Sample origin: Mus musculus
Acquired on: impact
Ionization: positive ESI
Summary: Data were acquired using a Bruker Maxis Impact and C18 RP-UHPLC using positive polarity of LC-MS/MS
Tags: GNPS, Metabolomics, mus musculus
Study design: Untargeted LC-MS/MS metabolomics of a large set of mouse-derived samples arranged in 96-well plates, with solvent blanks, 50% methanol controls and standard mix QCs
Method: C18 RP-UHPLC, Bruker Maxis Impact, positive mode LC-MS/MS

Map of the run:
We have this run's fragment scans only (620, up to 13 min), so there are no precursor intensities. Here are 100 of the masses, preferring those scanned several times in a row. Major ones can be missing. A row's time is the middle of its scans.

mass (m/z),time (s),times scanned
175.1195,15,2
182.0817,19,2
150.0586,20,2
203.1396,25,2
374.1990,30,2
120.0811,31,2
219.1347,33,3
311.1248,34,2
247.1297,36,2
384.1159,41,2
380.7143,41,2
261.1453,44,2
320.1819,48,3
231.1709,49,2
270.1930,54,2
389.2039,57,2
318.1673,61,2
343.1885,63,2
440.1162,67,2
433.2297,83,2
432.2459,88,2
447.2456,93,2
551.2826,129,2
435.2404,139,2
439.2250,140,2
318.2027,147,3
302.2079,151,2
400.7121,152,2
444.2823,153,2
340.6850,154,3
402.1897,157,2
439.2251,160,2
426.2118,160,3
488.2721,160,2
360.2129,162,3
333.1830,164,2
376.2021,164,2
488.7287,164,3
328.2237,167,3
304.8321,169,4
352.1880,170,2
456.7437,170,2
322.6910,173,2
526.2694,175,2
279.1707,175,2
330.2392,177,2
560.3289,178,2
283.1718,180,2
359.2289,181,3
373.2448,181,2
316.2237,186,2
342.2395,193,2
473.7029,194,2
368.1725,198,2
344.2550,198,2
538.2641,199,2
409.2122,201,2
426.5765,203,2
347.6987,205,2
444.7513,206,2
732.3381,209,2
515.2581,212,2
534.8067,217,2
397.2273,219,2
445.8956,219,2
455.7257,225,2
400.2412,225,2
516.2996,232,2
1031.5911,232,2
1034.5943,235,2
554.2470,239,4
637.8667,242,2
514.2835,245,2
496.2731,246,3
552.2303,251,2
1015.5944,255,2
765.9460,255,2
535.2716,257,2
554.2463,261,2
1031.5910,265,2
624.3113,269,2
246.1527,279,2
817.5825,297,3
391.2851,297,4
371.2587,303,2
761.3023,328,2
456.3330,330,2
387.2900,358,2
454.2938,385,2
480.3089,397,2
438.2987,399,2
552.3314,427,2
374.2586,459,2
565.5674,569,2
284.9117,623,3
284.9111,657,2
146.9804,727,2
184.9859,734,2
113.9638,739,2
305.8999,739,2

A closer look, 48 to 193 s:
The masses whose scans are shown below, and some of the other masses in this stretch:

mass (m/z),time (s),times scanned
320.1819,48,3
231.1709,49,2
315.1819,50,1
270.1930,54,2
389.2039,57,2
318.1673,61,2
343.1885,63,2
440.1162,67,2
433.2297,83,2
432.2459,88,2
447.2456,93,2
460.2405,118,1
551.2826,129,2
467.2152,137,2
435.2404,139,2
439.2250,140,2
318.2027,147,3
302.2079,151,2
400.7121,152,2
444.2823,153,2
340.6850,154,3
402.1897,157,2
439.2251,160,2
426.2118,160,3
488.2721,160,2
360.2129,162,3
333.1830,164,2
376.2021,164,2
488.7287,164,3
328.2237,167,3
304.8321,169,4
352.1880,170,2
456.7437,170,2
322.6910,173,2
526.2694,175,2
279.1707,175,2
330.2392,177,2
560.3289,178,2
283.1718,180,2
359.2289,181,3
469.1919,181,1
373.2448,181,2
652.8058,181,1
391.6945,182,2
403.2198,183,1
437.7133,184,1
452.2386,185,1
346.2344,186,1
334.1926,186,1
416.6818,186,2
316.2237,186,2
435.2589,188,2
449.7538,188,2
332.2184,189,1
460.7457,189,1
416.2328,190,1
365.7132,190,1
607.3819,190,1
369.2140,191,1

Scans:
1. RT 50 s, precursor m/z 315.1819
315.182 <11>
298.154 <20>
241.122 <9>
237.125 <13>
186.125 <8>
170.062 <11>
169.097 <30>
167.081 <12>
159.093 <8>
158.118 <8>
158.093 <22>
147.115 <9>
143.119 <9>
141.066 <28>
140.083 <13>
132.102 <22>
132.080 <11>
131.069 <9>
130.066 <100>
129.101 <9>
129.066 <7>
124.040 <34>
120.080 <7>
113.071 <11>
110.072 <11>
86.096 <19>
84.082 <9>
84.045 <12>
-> By mass alone: 143.119 C7H15N2O+, 141.066 C6H9N2O2+, 132.102 C6H14NO2+, 132.080 C9H10N+, 130.066 C9H8N+, 129.066 C5H9N2O2+, 113.071 C5H9N2O+, 86.096 C5H12N+, 84.082 C5H10N+, 84.045 C4H6NO+. Formula: undetermined. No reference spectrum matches.

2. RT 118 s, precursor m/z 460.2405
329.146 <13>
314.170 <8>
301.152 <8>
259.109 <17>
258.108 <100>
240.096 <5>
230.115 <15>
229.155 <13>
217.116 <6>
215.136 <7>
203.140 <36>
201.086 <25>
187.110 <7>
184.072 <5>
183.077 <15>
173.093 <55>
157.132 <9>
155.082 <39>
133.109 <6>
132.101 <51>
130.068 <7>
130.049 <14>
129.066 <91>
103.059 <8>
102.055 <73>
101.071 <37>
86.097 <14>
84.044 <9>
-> C19H34N5O8+; most likely C19H33N5O8 as [M+H]+. No structure assigned. Likely class: Carboxylic acids and derivatives.
Peaks: 84.044 = C4H6NO+; 86.097 = C5H12N+; 101.071 = C4H9N2O+; 102.055 = C4H8NO2+; 129.066 = C5H9N2O2+; 130.049 = C5H8NO3+; 133.109 = C4H13N4O+; 155.082 = C7H11N2O2+; 173.093 = C7H13N2O3+; 183.077 = C8H11N2O3+; 184.072 = C7H10N3O3+; 201.086 = C6H11N5O3+•; 203.140 = C9H19N2O3+; 229.155 = C11H21N2O3+; 230.115 = C9H16N3O4+; 301.152 = C12H21N4O5+; 329.146 = C13H21N4O6+

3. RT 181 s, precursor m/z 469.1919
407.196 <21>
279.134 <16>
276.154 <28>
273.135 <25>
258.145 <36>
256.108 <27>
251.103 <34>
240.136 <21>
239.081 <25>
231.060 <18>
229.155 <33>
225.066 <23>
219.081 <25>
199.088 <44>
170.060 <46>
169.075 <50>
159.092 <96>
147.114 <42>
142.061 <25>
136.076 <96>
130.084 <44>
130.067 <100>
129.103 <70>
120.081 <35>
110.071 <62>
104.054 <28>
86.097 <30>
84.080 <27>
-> By mass alone: 159.092 C10H11N2+, 142.061 C5H8N3O2+, 110.071 C5H8N3+, 86.097 C5H12N+, 84.080 C5H10N+. Formula: undetermined. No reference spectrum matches.

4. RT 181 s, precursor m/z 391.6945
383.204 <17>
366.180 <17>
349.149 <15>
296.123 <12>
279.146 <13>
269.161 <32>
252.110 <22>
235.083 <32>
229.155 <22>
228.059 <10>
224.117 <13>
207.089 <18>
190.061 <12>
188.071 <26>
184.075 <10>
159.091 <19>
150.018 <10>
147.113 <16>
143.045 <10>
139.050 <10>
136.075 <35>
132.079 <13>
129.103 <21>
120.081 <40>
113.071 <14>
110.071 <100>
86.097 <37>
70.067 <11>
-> By mass alone: 159.091 C10H11N2+, 147.113 C6H15N2O2+, 143.045 C5H7N2O3+, 139.050 C6H7N2O2+, 113.071 C5H9N2O+, 110.071 C5H8N3+, 86.097 C5H12N+. Formula: undetermined. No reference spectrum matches.

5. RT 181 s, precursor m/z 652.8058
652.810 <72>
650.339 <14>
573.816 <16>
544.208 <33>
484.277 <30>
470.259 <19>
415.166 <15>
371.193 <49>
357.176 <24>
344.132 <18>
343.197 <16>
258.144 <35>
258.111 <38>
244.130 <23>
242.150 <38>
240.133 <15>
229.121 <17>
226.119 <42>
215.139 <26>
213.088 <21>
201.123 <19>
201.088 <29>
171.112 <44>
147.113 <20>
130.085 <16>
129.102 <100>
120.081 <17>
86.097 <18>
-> By mass alone: 147.113 C6H15N2O2+, 86.097 C5H12N+. Formula: undetermined. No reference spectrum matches.

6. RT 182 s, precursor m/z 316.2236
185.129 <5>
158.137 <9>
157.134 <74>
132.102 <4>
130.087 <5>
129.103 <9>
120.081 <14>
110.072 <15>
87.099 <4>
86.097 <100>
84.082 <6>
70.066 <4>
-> C15H30N3O4+; most likely C15H29N3O4 as [M+H]+. No structure assigned.
Peaks: 84.082 = C5H10N+; 86.097 = C5H12N+; 110.072 = C5H8N3+; 130.087 = C6H12NO2+; 132.102 = C6H14NO2+; 157.134 = C8H17N2O+; 185.129 = C9H17N2O2+

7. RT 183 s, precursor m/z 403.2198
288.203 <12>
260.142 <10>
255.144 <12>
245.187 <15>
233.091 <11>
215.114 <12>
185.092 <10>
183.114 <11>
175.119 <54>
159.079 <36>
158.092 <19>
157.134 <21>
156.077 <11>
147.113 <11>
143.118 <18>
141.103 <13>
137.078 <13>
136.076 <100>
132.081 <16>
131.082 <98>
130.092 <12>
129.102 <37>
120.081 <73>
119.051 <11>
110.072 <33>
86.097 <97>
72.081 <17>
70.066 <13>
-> By mass alone: 158.092 C6H12N3O2+, 157.134 C8H17N2O+, 156.077 C6H10N3O2+, 147.113 C6H15N2O2+, 141.103 C7H13N2O+, 132.081 C9H10N+, 131.082 C5H11N2O2+, 86.097 C5H12N+, 72.081 C4H10N+, 70.066 C4H8N+. Tentative formulas, best first: C17H31N4O7+, score 0.21. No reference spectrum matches.

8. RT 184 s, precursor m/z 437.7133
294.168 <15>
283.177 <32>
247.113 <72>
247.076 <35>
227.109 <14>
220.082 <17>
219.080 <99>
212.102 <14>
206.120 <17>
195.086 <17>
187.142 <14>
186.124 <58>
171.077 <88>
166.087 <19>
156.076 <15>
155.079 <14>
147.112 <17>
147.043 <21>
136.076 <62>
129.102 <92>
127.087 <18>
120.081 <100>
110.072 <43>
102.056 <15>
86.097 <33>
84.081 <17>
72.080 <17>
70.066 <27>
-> By mass alone: 171.077 C7H11N2O3+, 166.087 C9H12NO2+, 127.087 C6H11N2O+, 102.056 C4H8NO2+, 86.097 C5H12N+, 84.081 C5H10N+, 72.080 C4H10N+. Formula: undetermined. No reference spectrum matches.

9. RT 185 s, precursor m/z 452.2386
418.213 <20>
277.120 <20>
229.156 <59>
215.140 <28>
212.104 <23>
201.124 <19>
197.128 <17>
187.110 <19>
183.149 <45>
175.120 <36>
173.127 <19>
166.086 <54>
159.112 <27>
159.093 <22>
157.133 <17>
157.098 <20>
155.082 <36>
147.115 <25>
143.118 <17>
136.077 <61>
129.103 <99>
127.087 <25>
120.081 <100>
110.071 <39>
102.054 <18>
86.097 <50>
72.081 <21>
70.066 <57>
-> Tentative composition C20H35N3NaO7+. This ion alone may not settle the call.
Peaks: 70.066 = C4H8N+; 72.081 = C4H10N+; 86.097 = C5H12N+; 102.054 = C4H8NO2+; 127.087 = C6H11N2O+; 143.118 = C7H15N2O+; 155.082 = C7H11N2O2+; 157.098 = C7H13N2O2+; 157.133 = C8H17N2O+; 159.093 = C10H11N2+; 166.086 = C9H12NO2+; 183.149 = C10H19N2O+; 187.110 = C11H16NaO+; 201.124 = C9H17N2O3+

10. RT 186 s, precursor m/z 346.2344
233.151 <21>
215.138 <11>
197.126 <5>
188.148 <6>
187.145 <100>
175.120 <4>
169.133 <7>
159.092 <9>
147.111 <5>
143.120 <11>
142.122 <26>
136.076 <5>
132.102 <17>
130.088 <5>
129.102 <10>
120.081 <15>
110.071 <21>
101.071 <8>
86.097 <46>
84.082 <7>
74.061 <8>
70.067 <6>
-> [M+H]+ of C16H31N3O5; a weak lead is Thr-Leu-Ile, CCC(C)C(NC(=O)C(CC(C)C)NC(=O)C(N)C(C)O)C(=O)O or something close to it. This scan alone may not settle the call.
Peaks: 74.061 = C3H8NO+; 84.082 = C5H10N+; 86.097 = C5H12N+; 101.071 = C4H9N2O+; 110.071 = C5H8N3+; 132.102 = C6H14NO2+; 142.122 = C8H16NO+; 159.092 = C10H11N2+; 169.133 = C9H17N2O+; 187.145 = C9H19N2O2+; 215.138 = C10H19N2O3+; 233.151 = C10H21N2O4+

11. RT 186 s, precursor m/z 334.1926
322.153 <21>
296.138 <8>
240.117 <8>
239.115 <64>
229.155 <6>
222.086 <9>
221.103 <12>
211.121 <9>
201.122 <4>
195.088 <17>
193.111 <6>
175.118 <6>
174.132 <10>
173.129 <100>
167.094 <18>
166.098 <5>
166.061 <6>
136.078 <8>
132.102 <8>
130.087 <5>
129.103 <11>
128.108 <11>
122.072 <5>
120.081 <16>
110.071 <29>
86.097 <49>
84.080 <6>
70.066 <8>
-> By mass alone: 128.108 C7H14NO+, 110.071 C5H8N3+, 86.097 C5H12N+, 70.066 C4H8N+. Formula: undetermined. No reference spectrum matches.

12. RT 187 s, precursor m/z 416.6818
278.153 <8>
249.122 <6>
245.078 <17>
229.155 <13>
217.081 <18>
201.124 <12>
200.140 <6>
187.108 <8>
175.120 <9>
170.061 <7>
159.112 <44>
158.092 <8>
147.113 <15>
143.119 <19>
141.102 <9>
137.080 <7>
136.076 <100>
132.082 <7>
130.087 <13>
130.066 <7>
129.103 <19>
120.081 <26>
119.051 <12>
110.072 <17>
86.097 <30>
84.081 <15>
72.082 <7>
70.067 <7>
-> By mass alone: 147.113 C6H15N2O2+, 143.119 C7H15N2O+, 130.087 C6H12NO2+, 130.066 C9H8N+, 110.072 C5H8N3+, 86.097 C5H12N+, 84.081 C5H10N+, 72.082 C4H10N+. Formula: undetermined. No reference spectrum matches.

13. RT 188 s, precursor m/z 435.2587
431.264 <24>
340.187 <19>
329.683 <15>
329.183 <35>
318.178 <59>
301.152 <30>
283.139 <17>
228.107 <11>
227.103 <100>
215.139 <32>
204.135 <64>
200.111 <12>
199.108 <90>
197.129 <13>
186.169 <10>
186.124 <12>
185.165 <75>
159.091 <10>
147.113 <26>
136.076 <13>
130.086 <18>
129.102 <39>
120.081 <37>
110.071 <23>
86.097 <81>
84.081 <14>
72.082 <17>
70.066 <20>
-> By mass alone: 147.113 C6H15N2O2+, 110.071 C5H8N3+, 86.097 C5H12N+, 84.081 C5H10N+, 72.082 C4H10N+, 70.066 C4H8N+. Formula: undetermined. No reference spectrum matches.

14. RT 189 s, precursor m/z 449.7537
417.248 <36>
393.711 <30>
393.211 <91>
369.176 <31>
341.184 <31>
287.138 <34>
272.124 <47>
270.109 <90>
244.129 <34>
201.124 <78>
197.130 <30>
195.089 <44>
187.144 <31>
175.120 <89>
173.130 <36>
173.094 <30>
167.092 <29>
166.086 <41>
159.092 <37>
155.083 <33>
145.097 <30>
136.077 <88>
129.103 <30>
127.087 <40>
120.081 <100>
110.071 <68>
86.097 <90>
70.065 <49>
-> By mass alone: 159.092 C10H11N2+, 145.097 C6H13N2O2+, 110.071 C5H8N3+, 86.097 C5H12N+, 70.065 C4H8N+. Formula: undetermined. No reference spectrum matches.

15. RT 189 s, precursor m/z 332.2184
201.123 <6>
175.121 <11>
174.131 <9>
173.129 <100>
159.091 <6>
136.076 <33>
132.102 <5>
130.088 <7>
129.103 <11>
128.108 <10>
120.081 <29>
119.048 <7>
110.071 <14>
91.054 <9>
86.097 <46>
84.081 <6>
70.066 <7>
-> Tentative composition C15H30N3O5+. Likely class: Carboxylic acids and derivatives. This scan alone may not settle the call.
Candidates for C15H29N3O5 [M+H]+, with the chance of each: Ser-Leu-Leu, CC(C)CC(NC(=O)C(CC(C)C)NC(=O)C(N)CO)C(=O)O, p=27%; Ser-Ile-Ile, CCC(C)C(NC(=O)C(NC(=O)C(N)CO)C(C)CC)C(=O)O, p=11%; Ser-Ile-Leu, CCC(C)C(NC(=O)C(N)CO)C(=O)NC(CC(C)C)C(=O)O, p=9%; Ser-Leu-Ile, CCC(C)C(NC(=O)C(CC(C)C)NC(=O)C(N)CO)C(=O)O, p=4%; Leu-Ser-Ile, CCC(C)C(NC(=O)C(CO)NC(=O)C(N)CC(C)C)C(=O)O, p=3%; something else, p=46%
Peaks: 70.066 = C4H8N+; 84.081 = C5H10N+; 86.097 = C5H12N+; 91.054 = C7H7+; 110.071 = C5H8N3+; 128.108 = C7H14NO+; 132.102 = C6H14NO2+; 159.091 = C10H11N2+; 173.129 = C8H17N2O2+; 201.123 = C9H17N2O3+

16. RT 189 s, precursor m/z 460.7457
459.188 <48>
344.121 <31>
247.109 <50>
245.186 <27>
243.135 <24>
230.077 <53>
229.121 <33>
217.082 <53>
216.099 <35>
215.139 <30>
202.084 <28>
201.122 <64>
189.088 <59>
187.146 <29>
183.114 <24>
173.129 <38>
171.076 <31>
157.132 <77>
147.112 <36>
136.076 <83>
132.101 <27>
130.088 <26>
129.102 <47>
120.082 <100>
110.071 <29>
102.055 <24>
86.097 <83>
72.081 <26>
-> By mass alone: 171.076 C7H11N2O3+, 147.112 C6H15N2O2+, 102.055 C4H8NO2+, 86.097 C5H12N+, 72.081 C4H10N+. Formula: undetermined. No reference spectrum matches.

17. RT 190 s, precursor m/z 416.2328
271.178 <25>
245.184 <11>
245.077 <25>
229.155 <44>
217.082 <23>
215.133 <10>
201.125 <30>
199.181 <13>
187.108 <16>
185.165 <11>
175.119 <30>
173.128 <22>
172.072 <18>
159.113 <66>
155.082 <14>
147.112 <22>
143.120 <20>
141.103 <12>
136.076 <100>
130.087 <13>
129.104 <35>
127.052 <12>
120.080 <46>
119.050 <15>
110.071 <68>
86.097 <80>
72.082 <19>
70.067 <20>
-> By mass alone: 172.072 C6H10N3O3+, 159.113 C7H15N2O2+, 110.071 C5H8N3+, 86.097 C5H12N+, 72.082 C4H10N+. Formula: undetermined. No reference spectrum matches.

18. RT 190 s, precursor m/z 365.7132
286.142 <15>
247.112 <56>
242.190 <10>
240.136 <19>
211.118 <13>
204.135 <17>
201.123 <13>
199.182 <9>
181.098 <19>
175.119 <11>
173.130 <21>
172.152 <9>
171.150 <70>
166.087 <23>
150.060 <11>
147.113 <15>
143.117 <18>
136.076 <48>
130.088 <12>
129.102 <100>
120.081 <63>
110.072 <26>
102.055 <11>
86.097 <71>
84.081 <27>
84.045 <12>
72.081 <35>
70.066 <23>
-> By mass alone: 147.113 C6H15N2O2+, 102.055 C4H8NO2+, 86.097 C5H12N+, 84.081 C5H10N+, 84.045 C4H6NO+, 72.081 C4H10N+, 70.066 C4H8N+. Formula: undetermined. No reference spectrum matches.

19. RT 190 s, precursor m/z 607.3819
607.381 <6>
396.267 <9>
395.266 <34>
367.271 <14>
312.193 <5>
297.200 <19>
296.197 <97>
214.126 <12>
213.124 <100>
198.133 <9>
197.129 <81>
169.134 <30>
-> [M+H]+ of C30H50N6O7; a weak lead is CC(C)C(NC(=O)C1CCCN1)C(=O)NC(C(=O)NC(C(=O)N1CCCC1C(=O)N1CCCC1C(=O)O)C(C)C)C(C)C or something close to it. Likely class: Polypeptides.
Peaks: 169.134 = C9H17N2O+; 197.129 = C10H17N2O2+; 213.124 = C10H17N2O3+; 296.197 = C15H26N3O3+; 312.193 = C15H26N3O4+; 395.266 = C20H35N4O4+; 607.381 = precursor

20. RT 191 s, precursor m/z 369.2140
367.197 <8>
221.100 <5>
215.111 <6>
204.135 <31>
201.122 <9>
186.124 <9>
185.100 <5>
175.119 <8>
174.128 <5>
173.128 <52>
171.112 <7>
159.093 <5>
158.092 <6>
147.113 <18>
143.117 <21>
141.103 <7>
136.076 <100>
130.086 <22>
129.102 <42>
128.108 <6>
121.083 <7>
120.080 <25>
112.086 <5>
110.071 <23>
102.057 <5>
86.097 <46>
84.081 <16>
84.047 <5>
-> Tentative composition C17H29N4O5+.
Peaks: 84.081 = C5H10N+; 86.097 = C5H12N+; 110.071 = C5H8N3+; 130.086 = C6H12NO2+; 141.103 = C7H13N2O+; 143.117 = C7H15N2O+; 147.113 = C6H15N2O2+; 158.092 = C6H12N3O2+; 159.093 = C10H11N2+; 173.128 = C8H17N2O2+; 174.128 = C12H16N+; 175.119 = C6H15N4O2+; 186.124 = C8H16N3O2+; 204.135 = C8H18N3O3+

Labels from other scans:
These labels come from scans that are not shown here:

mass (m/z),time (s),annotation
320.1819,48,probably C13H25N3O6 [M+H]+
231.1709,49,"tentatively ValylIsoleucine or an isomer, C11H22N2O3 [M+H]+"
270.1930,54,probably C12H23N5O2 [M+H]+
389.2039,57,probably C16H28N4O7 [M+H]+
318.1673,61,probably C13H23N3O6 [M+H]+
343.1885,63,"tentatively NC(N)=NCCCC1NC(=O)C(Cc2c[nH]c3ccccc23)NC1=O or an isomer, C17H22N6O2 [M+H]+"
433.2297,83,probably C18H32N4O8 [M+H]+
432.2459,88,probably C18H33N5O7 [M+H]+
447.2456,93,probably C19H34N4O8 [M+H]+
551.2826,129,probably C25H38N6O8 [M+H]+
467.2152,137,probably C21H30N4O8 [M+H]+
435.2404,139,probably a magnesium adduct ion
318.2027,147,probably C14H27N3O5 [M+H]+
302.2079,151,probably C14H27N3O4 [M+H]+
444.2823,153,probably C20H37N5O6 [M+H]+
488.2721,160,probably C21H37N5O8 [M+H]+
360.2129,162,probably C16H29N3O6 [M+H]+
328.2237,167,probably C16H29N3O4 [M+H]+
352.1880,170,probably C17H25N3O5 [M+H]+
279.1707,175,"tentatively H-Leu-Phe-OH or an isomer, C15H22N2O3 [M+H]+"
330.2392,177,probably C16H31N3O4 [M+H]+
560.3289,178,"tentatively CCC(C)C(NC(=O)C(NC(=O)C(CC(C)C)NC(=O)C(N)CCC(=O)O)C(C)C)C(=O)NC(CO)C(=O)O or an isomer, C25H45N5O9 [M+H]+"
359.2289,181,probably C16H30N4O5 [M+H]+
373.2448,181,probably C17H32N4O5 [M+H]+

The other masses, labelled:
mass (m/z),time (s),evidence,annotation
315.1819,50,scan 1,not assigned
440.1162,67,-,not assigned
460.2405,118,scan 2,probably C19H33N5O8 [M+H]+
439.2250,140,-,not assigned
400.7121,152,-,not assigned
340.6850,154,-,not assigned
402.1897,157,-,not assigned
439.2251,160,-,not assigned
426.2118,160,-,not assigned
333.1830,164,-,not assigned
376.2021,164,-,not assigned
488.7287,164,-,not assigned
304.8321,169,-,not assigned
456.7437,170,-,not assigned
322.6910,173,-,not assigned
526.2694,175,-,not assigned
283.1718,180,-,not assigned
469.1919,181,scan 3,not assigned
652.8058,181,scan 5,not assigned
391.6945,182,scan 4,not assigned
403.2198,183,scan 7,not assigned
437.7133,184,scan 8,not assigned
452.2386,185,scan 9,tentatively C20H35N3NaO7+
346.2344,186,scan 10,"tentatively Thr-Leu-Ile or an isomer, C16H31N3O5 [M+H]+"
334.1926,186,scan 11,not assigned
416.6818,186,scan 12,not assigned
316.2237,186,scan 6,probably C15H29N3O4 [M+H]+
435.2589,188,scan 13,not assigned
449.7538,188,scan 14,not assigned
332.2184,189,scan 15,tentatively C15H30N3O5+
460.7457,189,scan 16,not assigned
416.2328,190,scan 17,not assigned
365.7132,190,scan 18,not assigned
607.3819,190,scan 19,"tentatively CC(C)C(NC(=O)C1CCCN1)C(=O)NC(C(=O)NC(C(=O)N1CCCC1C(=O)N1CCCC1C(=O)O)C(C)C)C(C)C or an isomer, C30H50N6O7 [M+H]+"
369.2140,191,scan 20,tentatively C17H29N4O5+